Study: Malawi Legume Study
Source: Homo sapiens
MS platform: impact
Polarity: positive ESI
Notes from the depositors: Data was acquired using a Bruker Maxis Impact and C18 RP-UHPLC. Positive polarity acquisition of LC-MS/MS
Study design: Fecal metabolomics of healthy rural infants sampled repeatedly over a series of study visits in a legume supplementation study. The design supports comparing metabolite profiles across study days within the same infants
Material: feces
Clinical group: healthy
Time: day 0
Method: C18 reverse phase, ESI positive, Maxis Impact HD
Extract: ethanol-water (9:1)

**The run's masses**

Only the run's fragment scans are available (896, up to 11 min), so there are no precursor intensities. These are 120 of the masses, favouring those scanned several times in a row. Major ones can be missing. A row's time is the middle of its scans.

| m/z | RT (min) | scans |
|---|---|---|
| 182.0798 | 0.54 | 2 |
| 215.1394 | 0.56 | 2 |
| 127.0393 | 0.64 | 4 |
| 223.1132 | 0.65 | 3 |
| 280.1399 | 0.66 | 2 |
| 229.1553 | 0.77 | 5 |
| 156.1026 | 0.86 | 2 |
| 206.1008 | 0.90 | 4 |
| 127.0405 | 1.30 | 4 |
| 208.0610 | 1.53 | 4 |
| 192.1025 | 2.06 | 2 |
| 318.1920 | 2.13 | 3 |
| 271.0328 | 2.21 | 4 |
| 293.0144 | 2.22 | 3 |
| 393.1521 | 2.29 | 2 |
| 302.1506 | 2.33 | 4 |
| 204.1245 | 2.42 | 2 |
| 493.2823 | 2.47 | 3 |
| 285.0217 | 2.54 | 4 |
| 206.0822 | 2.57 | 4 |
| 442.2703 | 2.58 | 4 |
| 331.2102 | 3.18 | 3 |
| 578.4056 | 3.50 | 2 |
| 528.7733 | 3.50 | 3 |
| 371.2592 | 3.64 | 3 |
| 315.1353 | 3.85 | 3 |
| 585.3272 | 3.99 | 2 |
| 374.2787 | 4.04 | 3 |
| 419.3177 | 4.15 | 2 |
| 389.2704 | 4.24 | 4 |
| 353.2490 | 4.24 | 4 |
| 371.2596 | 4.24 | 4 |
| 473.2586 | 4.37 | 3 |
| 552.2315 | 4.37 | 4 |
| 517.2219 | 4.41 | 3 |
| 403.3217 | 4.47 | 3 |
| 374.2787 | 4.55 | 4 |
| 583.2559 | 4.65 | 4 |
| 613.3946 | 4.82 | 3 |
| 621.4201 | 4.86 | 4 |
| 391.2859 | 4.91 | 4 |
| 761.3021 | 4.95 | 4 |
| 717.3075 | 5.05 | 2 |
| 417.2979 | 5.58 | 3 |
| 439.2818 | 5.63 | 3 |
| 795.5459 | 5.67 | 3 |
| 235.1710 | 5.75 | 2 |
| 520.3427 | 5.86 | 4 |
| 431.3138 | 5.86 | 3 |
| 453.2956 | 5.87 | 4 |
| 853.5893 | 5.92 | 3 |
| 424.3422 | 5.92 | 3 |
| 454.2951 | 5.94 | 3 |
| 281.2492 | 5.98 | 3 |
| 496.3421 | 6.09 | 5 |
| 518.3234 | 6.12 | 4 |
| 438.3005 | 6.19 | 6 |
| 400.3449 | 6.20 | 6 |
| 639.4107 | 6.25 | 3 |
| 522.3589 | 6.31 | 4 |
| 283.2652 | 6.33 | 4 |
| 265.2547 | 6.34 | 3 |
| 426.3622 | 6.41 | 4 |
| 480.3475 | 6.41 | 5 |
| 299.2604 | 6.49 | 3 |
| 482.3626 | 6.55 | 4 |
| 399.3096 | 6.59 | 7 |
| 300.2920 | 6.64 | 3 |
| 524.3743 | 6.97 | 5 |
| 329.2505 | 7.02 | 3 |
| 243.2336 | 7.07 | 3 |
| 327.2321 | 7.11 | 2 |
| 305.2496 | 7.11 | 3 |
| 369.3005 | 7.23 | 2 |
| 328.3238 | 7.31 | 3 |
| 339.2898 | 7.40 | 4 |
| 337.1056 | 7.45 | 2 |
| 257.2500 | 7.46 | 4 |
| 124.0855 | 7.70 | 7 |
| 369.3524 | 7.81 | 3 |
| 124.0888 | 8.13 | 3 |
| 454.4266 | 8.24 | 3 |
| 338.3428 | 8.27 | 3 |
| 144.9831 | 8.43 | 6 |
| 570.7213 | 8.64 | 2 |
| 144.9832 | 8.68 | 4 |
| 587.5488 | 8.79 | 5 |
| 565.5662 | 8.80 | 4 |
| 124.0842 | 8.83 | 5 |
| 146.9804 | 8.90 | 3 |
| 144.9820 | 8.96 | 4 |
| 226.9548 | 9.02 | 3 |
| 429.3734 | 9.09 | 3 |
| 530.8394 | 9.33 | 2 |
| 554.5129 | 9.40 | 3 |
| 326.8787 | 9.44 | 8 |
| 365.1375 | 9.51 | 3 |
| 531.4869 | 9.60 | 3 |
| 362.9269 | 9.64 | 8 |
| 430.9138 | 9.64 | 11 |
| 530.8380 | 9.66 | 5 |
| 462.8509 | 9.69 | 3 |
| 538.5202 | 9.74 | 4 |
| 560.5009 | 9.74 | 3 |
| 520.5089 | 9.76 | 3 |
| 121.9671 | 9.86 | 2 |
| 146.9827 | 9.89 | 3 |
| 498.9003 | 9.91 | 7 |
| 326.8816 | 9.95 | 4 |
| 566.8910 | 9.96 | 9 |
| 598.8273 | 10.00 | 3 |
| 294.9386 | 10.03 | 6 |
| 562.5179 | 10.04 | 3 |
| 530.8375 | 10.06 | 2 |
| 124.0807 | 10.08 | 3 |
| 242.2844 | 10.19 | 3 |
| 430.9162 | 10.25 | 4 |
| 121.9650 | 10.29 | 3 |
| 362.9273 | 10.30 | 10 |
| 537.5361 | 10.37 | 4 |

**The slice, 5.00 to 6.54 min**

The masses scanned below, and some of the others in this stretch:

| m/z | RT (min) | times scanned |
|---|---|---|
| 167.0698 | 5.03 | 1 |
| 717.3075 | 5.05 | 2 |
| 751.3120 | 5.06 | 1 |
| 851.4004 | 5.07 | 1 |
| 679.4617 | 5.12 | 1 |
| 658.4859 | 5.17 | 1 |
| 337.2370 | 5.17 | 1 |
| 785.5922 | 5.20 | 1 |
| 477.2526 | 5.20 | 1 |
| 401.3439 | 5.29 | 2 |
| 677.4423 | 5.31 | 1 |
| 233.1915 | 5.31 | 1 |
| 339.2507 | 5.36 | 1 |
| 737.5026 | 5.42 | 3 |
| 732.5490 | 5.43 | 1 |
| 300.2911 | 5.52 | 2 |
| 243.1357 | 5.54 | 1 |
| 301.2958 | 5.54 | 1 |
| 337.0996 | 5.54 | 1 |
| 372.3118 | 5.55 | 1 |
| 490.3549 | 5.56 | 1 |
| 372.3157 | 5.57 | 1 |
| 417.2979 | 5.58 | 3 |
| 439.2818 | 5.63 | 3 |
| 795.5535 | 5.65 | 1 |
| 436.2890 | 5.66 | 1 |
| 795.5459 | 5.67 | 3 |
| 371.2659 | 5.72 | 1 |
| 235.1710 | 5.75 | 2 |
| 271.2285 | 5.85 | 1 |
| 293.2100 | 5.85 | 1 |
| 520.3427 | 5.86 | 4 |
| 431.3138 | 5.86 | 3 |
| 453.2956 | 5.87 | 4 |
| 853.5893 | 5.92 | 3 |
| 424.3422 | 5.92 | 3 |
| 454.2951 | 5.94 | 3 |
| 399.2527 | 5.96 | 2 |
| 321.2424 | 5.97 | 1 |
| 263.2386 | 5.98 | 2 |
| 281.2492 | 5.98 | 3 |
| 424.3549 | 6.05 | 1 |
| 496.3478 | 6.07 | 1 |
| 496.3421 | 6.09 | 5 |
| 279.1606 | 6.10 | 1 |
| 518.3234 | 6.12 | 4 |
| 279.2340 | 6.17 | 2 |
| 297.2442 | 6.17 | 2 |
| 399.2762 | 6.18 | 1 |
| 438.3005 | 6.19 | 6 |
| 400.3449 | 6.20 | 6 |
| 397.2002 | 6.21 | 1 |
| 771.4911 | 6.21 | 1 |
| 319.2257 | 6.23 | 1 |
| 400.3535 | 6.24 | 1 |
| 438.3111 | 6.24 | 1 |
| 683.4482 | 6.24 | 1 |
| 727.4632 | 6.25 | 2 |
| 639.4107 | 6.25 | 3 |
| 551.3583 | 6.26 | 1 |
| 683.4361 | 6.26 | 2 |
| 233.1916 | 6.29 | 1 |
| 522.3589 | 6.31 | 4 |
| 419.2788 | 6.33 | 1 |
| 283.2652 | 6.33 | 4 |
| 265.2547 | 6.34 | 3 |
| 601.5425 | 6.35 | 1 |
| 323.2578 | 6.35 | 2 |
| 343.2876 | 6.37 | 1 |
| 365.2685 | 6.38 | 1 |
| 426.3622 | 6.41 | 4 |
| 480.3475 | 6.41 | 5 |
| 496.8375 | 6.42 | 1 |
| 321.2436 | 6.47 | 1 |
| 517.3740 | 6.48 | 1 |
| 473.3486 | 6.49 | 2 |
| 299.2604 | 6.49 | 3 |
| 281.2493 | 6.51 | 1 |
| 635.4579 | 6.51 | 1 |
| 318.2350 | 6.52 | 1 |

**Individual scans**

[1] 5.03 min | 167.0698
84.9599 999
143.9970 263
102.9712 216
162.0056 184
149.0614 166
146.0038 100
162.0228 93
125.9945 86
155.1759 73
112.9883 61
Best ion formula, uncertain: C9H11O3+. Much of the strong signal is not assigned to this ion.

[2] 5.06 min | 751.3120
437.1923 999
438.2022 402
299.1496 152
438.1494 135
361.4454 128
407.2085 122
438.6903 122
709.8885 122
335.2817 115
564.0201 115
Formula candidates: C44H47O11+ 0.26.

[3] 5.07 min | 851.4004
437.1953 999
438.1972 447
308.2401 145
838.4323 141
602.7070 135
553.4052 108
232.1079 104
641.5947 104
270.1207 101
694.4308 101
Best ion formula, uncertain: C48H60NaO12+. This scan alone may not settle the call.

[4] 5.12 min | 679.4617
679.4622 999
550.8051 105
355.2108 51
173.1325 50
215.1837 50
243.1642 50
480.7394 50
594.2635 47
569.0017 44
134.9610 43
Best ion formula, uncertain: C33H68NaO12+. Another ion of the same compound would help confirm this.

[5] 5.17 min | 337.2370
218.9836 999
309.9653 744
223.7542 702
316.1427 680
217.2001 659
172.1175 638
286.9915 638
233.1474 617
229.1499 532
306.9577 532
Best ion formula, uncertain: C20H33O4+. This scan alone may not settle the call.

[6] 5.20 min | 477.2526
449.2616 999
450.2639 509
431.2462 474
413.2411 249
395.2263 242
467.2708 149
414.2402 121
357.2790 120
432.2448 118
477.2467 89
Precursor loses CH2O2 to 431.2462.

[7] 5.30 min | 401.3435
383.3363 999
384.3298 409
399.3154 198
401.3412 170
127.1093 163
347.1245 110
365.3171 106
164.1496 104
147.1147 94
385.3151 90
Composition C27H45O2+; not identified further. This scan alone may not settle the call.

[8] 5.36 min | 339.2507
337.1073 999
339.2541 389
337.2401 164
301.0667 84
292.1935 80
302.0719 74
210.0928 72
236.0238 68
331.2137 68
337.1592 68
Best ion formula, uncertain: C18H36NaO4+. This scan alone may not settle the call. Much of the strong signal is not assigned to this ion.

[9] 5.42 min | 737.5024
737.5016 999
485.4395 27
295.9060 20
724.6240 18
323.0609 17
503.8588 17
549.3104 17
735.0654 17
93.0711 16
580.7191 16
Best ion formula, uncertain: C36H74NaO13+. Another ion of the same compound would help confirm this.

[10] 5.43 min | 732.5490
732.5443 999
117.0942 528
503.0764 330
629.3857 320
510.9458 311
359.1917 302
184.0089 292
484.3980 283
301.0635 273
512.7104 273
Best ion formula, uncertain: C36H78NO13+. This scan alone may not settle the call. Much of the strong signal is not assigned to this ion.

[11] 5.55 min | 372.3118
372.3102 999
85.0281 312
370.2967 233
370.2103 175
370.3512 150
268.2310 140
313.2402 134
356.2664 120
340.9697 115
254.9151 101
Precursor loses C3H9N to 313.2402. Best ion formula, uncertain: C21H42NO4+.

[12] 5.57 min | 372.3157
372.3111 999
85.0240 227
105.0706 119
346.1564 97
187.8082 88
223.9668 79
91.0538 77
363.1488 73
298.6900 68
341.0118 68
Small ions: 105.0706 C8H9+.

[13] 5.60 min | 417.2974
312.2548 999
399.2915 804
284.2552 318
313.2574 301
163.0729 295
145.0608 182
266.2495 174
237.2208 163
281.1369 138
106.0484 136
Best ion formula, uncertain: C21H41N2O6+. This scan alone may not settle the call.

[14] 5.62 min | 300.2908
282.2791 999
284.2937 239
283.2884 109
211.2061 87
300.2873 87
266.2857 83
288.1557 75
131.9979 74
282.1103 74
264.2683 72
Precursor loses H2O to 282.2791. Assigned ions: 282.2791 C18H36NO+, 264.2683 C18H34N+, 211.2061 C14H27O+. Ion C18H38NO2+, likely [M+H]+ of C18H37NO2; structure open.

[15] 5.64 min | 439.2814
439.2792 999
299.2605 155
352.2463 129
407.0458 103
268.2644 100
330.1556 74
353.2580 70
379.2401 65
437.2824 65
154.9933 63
Best ion formula, uncertain: C21H40N2NaO6+. Another ion of the same compound would help confirm this.

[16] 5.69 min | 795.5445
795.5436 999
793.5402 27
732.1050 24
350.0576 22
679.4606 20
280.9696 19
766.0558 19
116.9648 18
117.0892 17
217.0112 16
Composition C39H80NaO14+; not identified further. Another ion of the same compound would help confirm this.

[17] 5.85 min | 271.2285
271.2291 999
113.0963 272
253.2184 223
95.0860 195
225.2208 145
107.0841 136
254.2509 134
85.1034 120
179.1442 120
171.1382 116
Precursor loses H2O to 253.2184. Fragment formulas: 253.2184 C16H29O2+, 113.0963 C7H13O+, 95.0860 C7H11+. Best ion formula, uncertain: C16H31O3+.

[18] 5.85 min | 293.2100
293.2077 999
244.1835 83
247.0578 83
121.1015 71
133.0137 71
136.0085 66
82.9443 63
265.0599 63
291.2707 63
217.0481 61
Composition C16H30NaO3+; not identified further. Another ion of the same compound would help confirm this.

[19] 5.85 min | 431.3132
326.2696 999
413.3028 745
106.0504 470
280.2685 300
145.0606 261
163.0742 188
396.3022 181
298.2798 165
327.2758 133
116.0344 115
Precursor loses H2O to 413.3028. Assigned ions: 413.3028 C22H41N2O5+, 326.2696 C19H36NO3+, 106.0504 C3H8NO3+. Best ion formula, uncertain: C22H43N2O6+.

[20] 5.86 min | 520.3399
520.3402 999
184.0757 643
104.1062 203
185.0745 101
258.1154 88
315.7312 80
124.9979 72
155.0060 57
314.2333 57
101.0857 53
Assigned ions: 314.2333 C17H32NO4+, 184.0757 C12H10NO+, 104.1062 C5H14NO+. Ion C26H51NO7P+, likely [M+H]+ of C26H50NO7P; structure open. Likely class: Glycerophospholipids.

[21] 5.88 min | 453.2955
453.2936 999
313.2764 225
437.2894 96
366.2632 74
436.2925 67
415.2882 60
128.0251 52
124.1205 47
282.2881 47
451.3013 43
Unassigned.

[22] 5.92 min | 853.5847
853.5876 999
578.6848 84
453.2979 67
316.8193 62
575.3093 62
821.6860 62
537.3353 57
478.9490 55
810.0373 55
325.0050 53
Composition C42H86NaO15+; not identified further. Another ion of the same compound would help confirm this.

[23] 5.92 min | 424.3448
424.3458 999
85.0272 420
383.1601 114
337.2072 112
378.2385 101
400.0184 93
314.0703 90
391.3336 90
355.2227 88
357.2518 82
Best ion formula, uncertain: C25H46NO4+. This scan alone may not settle the call.

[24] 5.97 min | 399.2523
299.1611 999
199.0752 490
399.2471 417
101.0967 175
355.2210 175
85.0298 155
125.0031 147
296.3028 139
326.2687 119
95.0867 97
Fragment formulas: 299.1611 C12H28O6P+, 101.0967 C6H13O+. [M+H]+ of C18H39O7P; a weak lead is Tri(butoxyethyl)phosphate, CCCCOCCOP(=O)(OCCOCCCC)OCCOCCCC or something close to it.

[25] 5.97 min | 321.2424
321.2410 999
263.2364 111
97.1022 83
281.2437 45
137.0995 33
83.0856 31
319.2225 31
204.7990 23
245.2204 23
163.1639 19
Fragments: 263.2364 C18H31O+, 97.1022 C7H13+, 83.0856 C6H11+. Ion C20H33O3+, likely [M+H]+ of C20H32O3; structure open.

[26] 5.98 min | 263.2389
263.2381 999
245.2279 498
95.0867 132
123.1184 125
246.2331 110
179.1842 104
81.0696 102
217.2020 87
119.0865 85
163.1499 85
Precursor loses H2O to 245.2279. Fragment formulas: 245.2279 C18H29+, 95.0867 C7H11+. Best ion formula, uncertain: C18H31O+.

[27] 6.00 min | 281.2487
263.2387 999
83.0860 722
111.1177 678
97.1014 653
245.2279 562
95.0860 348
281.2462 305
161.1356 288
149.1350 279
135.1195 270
Precursor loses H2O to 263.2387, 2 H2O to 245.2279. Assigned product ions: 263.2387 C18H31O+, 111.1177 C8H15+, 83.0860 C6H11+. Ion C18H33O2+, likely [M+H]+ of C18H32O2; structure open.

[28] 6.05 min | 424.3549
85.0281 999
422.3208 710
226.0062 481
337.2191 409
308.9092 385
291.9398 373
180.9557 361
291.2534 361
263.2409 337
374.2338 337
Small ions: 85.0281 C4H5O2+.

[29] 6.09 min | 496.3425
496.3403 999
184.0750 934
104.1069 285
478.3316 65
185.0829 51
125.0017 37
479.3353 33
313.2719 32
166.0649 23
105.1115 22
Peaks explained: 478.3316 C24H49NO6P+, 184.0750 C12H10NO+, 104.1069 C5H14NO+. LPC 16:0, C24H50NO7P, [M+H]+; lysophosphatidylcholine by its class-specific fragments. The spectrum gives chain length, not branching or attachment site.

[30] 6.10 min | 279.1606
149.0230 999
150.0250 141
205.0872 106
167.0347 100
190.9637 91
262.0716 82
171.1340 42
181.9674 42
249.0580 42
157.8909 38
Ion C16H23O4+, likely [M+H]+ of C16H22O4; structure open. Likely class: Benzene and substituted derivatives. This scan alone may not settle the call.

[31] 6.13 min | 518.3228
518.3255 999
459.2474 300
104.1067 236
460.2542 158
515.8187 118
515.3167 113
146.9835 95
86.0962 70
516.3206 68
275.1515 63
Comes out with scan 29, and the two masses fit one molecule, C24H50NO7P, as [M+H]+ there and [M+Na]+ here. Precursor loses C3H9N to 459.2474. Fragment formulas: 459.2474 C21H41NaO7P+, 146.9835 C4H4O4P+, 104.1067 C5H14NO+, 86.0962 C5H12N+. A weak lead: LPC 16:0, C24H50NO7P, [M+Na]+.

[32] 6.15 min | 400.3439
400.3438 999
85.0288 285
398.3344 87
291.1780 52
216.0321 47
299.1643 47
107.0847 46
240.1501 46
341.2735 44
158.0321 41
Peaks explained: 107.0847 C8H11+, 85.0288 C4H5O2+. Best ion formula, uncertain: C23H46NO4+.

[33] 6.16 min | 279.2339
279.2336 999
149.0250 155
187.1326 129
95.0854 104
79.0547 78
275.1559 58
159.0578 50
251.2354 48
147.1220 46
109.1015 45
Composition C18H31O2+; not identified further. This scan alone may not settle the call.

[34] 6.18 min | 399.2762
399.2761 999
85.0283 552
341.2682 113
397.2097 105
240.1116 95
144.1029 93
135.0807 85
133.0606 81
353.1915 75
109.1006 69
Small ions: 144.1029 C7H14NO2+, 85.0283 C4H5O2+.

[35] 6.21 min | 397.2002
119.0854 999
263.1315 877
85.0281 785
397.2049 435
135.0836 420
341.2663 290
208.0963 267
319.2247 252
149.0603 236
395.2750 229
Best ion formula, uncertain: C24H29O5+. This scan alone may not settle the call. Much of the strong signal is not assigned to this ion.

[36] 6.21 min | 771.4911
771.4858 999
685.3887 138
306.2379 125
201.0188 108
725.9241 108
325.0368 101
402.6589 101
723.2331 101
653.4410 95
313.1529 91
Best ion formula, uncertain: C40H72N2O10P+. This scan alone may not settle the call.

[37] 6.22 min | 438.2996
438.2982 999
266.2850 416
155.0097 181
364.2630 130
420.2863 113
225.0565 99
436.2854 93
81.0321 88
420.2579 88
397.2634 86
Composition C21H45NO6P+; not identified further. This scan alone may not settle the call.

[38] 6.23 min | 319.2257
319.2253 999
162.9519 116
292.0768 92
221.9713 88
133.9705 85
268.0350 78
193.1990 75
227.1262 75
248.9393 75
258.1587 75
Best ion formula, uncertain: C20H31O3+. This scan alone may not settle the call.

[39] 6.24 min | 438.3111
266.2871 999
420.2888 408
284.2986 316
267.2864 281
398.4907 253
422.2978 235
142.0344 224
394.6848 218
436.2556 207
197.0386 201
Not annotated.

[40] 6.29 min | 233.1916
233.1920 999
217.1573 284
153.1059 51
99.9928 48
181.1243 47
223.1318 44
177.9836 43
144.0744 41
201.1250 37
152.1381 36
Best ion formula, uncertain: C16H25O+. This scan alone may not settle the call.

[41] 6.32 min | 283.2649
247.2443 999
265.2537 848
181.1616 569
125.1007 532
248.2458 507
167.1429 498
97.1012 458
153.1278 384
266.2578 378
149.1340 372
Precursor loses H2O to 265.2537, 2 H2O to 247.2443. Composition C18H35O2+; not identified further. This scan alone may not settle the call.

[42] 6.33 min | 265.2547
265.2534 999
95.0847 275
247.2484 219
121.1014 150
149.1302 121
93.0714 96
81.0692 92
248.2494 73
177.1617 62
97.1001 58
Fragment formulas: 121.1014 C9H13+, 95.0847 C7H11+, 81.0692 C6H9+. Best ion formula, uncertain: C18H33O+.

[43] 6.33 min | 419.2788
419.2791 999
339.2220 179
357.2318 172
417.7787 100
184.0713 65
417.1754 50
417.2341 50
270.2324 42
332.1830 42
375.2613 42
No confident match or formula.

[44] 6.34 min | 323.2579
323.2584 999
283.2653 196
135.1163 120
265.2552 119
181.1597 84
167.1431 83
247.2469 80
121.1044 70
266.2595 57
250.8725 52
Fragment formulas: 181.1597 C12H21O+, 167.1431 C11H19O+, 135.1163 C10H15+. Composition C20H35O3+; not identified further.

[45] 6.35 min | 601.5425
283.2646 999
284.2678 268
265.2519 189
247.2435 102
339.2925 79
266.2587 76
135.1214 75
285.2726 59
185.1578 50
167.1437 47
Best ion formula, uncertain: C36H73O6+. This scan alone may not settle the call.

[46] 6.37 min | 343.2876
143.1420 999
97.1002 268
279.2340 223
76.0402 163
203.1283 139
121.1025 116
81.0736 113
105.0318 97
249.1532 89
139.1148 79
Best ion formula, uncertain: C20H39O4+. This scan alone may not settle the call.

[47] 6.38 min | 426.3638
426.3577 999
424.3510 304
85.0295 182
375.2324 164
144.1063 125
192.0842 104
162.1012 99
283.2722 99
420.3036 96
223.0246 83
Small ions: 85.0295 C4H5O2+.

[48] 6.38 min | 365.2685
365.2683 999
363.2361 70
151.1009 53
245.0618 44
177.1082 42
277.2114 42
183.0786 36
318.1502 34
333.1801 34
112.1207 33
Best ion formula, uncertain: C20H38NaO4+. Another ion of the same compound would help confirm this.

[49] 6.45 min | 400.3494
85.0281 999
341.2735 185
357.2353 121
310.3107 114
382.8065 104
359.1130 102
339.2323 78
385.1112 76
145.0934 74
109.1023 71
Precursor loses C3H9N to 341.2735. Small ions: 109.1023 C8H13+, 85.0281 C4H5O2+.

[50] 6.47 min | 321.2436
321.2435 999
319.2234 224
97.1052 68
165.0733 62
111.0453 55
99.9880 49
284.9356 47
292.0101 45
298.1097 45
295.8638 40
Composition C20H33O3+; not identified further. This scan alone may not settle the call.

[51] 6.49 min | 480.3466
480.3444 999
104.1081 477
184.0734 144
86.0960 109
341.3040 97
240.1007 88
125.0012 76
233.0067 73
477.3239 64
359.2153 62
Peaks explained: 184.0734 C5H15NO4P+, 104.1081 C5H14NO+. Probably LPC O-16:1, C24H50NO6P, as [M+H]+.

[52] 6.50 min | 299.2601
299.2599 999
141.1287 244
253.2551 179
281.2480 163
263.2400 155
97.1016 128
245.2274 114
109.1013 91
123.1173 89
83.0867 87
Precursor loses H2O to 281.2480, 2 H2O to 263.2400, CH2O2 to 253.2551, 3 H2O to 245.2274. Peaks explained: 281.2480 C18H33O2+, 141.1287 C9H17O+. Ion C18H35O3+, likely [M+H]+ of C18H34O3; structure open. Likely class: Fatty Acyls.
Chance of each structure for C18H34O3 [M+H]+:
- 10-Oxooctadecanoic acid, CCCCCCCCC(=O)CCCCCCCCC(=O)O (0.26)
- FA 18:1+1O, CCCCCCCCC1OC1CCCCCCCC(=O)O (0.05)
- none of these (0.69)

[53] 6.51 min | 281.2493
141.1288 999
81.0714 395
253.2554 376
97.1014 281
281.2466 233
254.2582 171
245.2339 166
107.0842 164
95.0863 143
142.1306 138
Comes out with scan 52, and the two masses fit one molecule, C18H34O3, as [M+H]+ there and [M+H-H2O]+ here. That would make the ion C18H33O2+.

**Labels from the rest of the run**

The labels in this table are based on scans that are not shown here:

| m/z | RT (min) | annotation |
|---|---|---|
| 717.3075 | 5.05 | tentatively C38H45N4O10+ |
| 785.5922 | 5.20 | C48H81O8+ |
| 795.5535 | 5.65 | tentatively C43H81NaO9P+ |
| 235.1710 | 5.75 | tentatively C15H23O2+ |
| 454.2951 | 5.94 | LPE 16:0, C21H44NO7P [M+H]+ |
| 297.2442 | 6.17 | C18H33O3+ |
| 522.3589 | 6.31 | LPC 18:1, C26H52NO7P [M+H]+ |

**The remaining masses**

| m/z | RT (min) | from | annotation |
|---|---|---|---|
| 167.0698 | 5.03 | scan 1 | tentatively C9H11O3+ (the spectrum may be mixed) |
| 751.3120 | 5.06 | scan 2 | unknown |
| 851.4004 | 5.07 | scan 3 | tentatively C48H60NaO12+ |
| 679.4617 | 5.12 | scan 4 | tentatively C33H68NaO12+ |
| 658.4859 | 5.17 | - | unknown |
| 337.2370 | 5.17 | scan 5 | tentatively C20H33O4+ |
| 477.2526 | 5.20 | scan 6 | unknown |
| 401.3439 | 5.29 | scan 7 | probably C27H45O2+ |
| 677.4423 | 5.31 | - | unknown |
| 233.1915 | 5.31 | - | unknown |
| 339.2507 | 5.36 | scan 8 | tentatively C18H36NaO4+ (the spectrum may be mixed) |
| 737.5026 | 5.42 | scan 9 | tentatively C36H74NaO13+ |
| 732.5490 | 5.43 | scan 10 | tentatively C36H78NO13+ (the spectrum may be mixed) |
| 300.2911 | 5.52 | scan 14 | probably C18H37NO2 [M+H]+ |
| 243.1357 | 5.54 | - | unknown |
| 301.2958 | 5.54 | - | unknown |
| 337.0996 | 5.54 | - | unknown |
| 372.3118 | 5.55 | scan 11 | tentatively C21H42NO4+ |
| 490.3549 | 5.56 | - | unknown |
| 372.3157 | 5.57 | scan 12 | unknown |
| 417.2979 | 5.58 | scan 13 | tentatively C21H41N2O6+ |
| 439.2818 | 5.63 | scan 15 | tentatively C21H40N2NaO6+ |
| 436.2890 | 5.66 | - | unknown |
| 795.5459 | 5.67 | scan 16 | probably C39H80NaO14+ |
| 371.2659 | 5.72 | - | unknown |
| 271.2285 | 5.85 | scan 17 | tentatively C16H31O3+ |
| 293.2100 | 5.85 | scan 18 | probably C16H30NaO3+ |
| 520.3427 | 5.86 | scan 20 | probably C26H50NO7P [M+H]+ |
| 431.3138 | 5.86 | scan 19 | tentatively C22H43N2O6+ |
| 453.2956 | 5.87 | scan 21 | unknown |
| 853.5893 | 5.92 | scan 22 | probably C42H86NaO15+ |
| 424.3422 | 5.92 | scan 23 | tentatively C25H46NO4+ |
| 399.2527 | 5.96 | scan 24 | tentatively Tri(butoxyethyl)phosphate or an isomer, C18H39O7P [M+H]+, usually a lab contaminant |
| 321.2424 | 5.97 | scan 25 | probably C20H32O3 [M+H]+ |
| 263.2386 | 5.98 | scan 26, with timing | probably [M+H-H2O]+ of the molecule that gives 281.2492 (C18H32O2) |
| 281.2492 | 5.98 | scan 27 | probably C18H32O2 [M+H]+ |
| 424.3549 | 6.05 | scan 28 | unknown |
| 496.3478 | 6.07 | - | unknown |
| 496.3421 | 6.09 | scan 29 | LPC 16:0, C24H50NO7P [M+H]+ |
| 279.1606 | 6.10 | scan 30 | probably C16H22O4 [M+H]+ |
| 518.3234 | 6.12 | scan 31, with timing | probably [M+Na]+ of the molecule that gives 496.3421 (LPC 16:0) |
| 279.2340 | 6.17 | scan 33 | probably C18H31O2+ |
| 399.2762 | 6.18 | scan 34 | unknown |
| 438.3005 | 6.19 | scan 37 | probably C21H45NO6P+ |
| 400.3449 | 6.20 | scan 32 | tentatively C23H46NO4+ |
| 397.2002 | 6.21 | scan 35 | tentatively C24H29O5+ (the spectrum may be mixed) |
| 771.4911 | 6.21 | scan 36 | tentatively C40H72N2O10P+ |
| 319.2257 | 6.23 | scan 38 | tentatively C20H31O3+ |
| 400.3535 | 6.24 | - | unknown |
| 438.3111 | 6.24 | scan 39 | unknown |
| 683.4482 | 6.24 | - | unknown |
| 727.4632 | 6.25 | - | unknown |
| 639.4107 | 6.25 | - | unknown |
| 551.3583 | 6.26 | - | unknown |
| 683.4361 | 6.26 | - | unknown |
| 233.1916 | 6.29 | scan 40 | tentatively C16H25O+ |
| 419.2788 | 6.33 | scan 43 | unknown |
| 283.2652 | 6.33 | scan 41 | probably C18H35O2+ |
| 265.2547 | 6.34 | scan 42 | tentatively C18H33O+ |
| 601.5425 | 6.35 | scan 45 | tentatively C36H73O6+ |
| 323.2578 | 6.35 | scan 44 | probably C20H35O3+ |
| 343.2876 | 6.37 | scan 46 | tentatively C20H39O4+ |
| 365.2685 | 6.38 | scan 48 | tentatively C20H38NaO4+ |
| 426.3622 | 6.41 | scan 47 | unknown |
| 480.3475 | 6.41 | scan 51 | likely LPC O-16:1, C24H50NO6P [M+H]+ |
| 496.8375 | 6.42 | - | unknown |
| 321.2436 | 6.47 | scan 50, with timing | probably C20H33O3+, though it may just be [M+Na]+ of the molecule that gives 299.2604 (C18H34O3) |
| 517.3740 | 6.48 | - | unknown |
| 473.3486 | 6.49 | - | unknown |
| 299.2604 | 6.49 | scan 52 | probably C18H34O3 [M+H]+ |
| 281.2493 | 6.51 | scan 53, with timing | probably [M+H-H2O]+ of the molecule that gives 299.2604 (C18H34O3) |
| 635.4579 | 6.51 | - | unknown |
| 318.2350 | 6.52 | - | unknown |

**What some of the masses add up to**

- At 5.98 min, 2 masses probably come from one molecule, C18H32O2: 281.2492 [M+H]+ and 263.2386 [M+H-H2O]+.
- At 6.09 min, 2 masses probably come from one molecule, LPC 16:0 (C24H50NO7P): 496.3421 [M+H]+ and 518.3234 [M+Na]+.
- At 6.49 min, 2 masses probably come from one molecule, C18H34O3: 299.2604 [M+H]+ and 281.2493 [M+H-H2O]+.